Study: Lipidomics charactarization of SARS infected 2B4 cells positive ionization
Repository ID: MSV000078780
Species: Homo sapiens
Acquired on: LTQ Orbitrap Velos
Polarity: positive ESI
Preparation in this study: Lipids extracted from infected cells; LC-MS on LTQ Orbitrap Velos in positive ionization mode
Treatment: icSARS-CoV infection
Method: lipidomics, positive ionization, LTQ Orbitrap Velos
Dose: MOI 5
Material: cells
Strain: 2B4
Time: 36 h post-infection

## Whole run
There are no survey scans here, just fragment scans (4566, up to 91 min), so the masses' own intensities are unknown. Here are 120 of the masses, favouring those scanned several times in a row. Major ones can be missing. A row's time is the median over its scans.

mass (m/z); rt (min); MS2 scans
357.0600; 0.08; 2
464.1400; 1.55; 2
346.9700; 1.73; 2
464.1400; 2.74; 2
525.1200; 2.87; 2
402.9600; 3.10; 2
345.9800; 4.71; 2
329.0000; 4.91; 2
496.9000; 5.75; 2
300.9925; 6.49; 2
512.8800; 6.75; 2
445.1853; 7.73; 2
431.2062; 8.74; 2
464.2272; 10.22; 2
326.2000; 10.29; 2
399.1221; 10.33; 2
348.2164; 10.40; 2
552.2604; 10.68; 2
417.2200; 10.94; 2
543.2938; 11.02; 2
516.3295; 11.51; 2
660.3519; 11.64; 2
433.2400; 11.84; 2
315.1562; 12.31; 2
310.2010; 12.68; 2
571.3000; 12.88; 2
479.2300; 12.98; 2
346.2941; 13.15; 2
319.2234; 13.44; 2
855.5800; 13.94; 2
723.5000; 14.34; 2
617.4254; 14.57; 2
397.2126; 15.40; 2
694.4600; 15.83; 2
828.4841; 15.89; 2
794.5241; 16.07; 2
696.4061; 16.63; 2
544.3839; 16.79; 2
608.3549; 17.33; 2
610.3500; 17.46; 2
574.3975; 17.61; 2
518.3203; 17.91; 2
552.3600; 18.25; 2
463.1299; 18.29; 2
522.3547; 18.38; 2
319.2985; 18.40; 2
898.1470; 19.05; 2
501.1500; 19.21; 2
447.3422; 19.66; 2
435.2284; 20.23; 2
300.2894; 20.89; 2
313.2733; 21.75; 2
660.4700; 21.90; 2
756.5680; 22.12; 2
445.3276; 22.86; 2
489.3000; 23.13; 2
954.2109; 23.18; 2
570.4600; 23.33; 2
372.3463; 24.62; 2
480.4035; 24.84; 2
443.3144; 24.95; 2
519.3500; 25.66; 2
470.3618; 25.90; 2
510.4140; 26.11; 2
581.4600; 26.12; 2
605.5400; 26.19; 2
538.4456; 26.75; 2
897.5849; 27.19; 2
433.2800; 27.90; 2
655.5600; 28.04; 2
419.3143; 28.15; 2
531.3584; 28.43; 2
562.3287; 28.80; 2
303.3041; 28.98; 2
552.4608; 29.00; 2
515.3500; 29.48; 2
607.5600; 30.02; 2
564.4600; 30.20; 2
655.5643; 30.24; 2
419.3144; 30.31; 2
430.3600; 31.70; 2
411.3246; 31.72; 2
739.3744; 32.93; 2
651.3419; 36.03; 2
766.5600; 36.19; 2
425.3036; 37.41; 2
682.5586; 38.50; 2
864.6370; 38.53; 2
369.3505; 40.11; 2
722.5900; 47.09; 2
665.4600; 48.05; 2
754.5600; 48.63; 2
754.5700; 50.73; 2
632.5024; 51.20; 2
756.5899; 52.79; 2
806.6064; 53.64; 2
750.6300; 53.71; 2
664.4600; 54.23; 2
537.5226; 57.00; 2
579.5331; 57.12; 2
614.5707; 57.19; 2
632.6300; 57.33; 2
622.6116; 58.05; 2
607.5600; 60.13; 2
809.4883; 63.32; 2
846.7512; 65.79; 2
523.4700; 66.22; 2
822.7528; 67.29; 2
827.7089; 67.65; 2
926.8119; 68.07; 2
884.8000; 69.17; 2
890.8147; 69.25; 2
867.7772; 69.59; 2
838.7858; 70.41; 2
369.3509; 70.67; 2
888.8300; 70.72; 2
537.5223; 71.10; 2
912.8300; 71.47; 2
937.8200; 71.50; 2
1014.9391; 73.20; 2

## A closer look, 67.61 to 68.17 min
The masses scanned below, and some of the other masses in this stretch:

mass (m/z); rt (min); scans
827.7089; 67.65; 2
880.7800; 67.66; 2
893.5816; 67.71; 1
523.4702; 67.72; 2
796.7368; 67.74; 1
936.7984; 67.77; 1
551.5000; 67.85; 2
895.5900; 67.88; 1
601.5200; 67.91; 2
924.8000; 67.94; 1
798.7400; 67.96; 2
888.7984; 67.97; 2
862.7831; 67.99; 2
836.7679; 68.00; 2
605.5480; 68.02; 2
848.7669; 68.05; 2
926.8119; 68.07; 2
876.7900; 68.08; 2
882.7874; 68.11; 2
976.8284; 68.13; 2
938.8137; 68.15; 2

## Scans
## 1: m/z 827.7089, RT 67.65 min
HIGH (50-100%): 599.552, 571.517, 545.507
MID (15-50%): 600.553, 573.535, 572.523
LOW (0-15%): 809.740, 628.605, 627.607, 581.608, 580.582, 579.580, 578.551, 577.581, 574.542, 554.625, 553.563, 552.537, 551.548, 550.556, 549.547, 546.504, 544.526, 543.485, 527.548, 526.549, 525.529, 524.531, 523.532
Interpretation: Composition C51H96NaO6+; not identified further. This scan alone may not settle the call.

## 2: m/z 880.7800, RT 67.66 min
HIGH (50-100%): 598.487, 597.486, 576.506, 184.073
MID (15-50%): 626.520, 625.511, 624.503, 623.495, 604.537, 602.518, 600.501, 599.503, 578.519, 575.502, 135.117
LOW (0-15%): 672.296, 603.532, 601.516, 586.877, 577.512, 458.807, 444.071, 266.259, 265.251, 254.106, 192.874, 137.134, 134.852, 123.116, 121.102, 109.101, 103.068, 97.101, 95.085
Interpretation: Low-mass fragments fit 135.117 C10H15+, 123.116 C9H15+, 121.102 C9H13+, 109.101 C8H13+, 95.085 C7H11+. Formula: undetermined. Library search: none.

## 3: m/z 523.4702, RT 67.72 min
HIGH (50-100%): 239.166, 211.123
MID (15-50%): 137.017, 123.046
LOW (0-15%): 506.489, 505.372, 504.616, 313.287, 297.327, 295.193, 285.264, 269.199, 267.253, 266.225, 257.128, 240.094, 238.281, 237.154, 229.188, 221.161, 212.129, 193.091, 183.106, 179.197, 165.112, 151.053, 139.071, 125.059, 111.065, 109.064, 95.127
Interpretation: Composition C33H63O4+; not identified further. This scan alone may not settle the call.

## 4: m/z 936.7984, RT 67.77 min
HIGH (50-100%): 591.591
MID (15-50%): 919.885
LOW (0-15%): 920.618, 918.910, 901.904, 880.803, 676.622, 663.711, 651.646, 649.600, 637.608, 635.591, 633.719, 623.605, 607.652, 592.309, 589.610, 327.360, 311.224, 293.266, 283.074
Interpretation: Fragment formulas: 676.622 C43H82NO4+, 651.646 C46H83O+. Ion formula probably C60H106NO6+.

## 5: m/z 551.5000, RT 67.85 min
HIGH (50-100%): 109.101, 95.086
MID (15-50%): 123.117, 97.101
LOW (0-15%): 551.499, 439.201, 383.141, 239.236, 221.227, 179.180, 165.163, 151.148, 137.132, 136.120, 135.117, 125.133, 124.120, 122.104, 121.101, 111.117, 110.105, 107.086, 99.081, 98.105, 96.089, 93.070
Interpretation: Fragments: 123.117 C9H15+, 109.101 C8H13+, 97.101 C7H13+, 95.086 C7H11+. Composition C35H67O4+; not identified further. Likely class: Glycerolipids.

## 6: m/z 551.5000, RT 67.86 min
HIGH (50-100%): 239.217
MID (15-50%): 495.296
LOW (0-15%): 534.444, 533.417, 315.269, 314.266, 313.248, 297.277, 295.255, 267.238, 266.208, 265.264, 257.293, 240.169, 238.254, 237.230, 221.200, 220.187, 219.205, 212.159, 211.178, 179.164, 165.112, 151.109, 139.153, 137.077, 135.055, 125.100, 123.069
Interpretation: Composition C35H67O4+; not identified further. This scan alone may not settle the call.

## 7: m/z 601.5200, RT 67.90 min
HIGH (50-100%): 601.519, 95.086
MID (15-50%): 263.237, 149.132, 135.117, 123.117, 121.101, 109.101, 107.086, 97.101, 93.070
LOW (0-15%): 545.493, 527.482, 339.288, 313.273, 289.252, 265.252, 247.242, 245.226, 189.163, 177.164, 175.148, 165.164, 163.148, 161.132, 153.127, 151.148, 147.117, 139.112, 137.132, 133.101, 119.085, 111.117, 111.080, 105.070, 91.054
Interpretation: Fragments: 135.117 C10H15+, 123.117 C9H15+, 121.101 C9H13+, 109.101 C8H13+, 97.101 C7H13+, 95.086 C7H11+. Ion C39H69O4+, likely [M+H-H2O]+ of C39H70O5; structure open.

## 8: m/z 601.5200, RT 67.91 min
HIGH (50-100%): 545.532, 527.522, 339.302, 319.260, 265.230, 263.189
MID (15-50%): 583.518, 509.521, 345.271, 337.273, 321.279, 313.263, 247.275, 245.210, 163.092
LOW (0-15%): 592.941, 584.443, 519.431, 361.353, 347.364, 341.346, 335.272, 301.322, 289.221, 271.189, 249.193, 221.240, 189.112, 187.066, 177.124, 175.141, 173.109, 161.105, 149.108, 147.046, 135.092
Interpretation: Precursor loses C2H2O3 to 527.522. Ion formula probably C39H69O4+. This scan alone may not settle the call. Much of the strong signal is not assigned to this ion.

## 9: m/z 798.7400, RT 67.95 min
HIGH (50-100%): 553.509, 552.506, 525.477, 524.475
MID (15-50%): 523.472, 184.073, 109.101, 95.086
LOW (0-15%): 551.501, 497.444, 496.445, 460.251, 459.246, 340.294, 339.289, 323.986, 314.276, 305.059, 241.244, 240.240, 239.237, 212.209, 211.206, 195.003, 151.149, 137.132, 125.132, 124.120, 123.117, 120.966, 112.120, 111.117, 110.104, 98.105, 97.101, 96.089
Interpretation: Ion formula probably C49H98NO6+. The selected precursor is its M+2 isotope peak.

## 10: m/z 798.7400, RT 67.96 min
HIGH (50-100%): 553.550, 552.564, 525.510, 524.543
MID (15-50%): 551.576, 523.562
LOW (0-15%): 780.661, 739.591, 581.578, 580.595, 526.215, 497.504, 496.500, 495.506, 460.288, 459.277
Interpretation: Ion formula probably C49H98NO6+. The selected precursor is its M+2 isotope peak.

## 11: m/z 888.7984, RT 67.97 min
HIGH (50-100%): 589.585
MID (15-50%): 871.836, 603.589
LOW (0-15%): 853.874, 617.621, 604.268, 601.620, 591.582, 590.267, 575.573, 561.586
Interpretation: Ion formula probably C56H106NO6+. This scan alone may not settle the call.

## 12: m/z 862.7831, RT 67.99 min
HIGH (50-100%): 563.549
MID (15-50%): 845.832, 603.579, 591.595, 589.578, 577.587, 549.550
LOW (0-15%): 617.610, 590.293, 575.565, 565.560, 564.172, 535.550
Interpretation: Composition C54H104NO6+; not identified further. This scan alone may not settle the call.

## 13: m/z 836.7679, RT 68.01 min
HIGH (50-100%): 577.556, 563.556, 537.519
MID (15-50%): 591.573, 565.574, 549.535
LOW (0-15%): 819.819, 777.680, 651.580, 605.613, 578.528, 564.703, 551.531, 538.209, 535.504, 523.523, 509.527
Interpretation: Peaks explained: 591.573 C39H75O3+, 577.556 C38H73O3+. Ion formula probably C52H102NO6+.

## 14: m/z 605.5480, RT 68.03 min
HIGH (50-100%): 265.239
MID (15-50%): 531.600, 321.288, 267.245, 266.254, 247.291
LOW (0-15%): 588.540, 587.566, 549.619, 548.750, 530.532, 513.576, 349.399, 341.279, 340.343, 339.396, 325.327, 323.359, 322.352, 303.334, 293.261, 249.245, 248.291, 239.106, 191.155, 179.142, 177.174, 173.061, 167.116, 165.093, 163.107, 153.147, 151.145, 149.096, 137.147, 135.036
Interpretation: Composition C39H73O4+; not identified further. This scan alone may not settle the call. Much of the strong signal is not assigned to this ion.

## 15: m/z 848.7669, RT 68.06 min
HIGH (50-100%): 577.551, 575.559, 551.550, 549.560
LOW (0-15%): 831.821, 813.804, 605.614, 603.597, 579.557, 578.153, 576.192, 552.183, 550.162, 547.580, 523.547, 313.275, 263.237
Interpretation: Composition C53H102NO6+; not identified further. This scan alone may not settle the call.

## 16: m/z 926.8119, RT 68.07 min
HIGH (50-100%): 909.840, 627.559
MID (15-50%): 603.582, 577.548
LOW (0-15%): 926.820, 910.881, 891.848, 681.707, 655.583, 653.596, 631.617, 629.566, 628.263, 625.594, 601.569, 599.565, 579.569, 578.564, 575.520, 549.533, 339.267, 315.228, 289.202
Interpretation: Ion formula probably C59H108NO6+. This scan alone may not settle the call.

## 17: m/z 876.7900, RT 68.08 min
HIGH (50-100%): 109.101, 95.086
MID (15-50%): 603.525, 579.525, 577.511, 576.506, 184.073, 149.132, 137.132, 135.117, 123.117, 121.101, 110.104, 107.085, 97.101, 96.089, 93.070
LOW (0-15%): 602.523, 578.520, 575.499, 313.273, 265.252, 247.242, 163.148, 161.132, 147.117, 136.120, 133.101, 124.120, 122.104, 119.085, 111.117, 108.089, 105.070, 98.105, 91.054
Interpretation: Ion formula probably C55H104NO6+. The selected precursor is its M+2 isotope peak.

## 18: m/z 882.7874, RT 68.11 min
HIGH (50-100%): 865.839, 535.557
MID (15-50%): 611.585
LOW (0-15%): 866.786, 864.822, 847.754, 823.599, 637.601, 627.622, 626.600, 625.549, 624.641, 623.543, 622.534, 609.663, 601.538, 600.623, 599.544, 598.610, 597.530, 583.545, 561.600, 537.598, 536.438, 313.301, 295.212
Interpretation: Ion formula probably C57H104NO5+. This scan alone may not settle the call.

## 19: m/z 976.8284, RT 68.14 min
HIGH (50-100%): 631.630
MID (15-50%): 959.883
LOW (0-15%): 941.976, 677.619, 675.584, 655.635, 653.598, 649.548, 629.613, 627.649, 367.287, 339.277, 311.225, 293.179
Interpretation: Composition C63H110NO6+; not identified further. This scan alone may not settle the call.

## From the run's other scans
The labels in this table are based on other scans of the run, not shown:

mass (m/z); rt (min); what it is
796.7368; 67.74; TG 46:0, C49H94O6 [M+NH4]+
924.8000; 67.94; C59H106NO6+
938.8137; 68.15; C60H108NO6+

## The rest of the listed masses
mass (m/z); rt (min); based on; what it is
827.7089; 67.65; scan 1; probably C51H96NaO6+
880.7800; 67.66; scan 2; unlabelled
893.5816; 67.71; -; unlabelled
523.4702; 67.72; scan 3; probably C33H63O4+
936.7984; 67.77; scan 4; tentatively C60H106NO6+
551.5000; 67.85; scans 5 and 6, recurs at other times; C35H67O4+ (perhaps background, or a peak's tail)
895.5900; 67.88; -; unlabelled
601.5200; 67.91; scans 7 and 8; probably C39H70O5 [M+H-H2O]+
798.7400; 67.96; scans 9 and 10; perhaps an isotope peak of C49H98NO6+
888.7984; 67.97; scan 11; tentatively C56H106NO6+
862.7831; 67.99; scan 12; probably C54H104NO6+
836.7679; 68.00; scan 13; tentatively C52H102NO6+
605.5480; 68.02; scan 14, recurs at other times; probably C39H73O4+ (the spectrum may be mixed) (perhaps background, or a peak's tail)
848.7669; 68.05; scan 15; probably C53H102NO6+
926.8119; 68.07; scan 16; tentatively C59H108NO6+
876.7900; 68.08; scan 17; perhaps an isotope peak of C55H104NO6+
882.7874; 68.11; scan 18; tentatively C57H104NO5+
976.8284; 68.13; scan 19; probably C63H110NO6+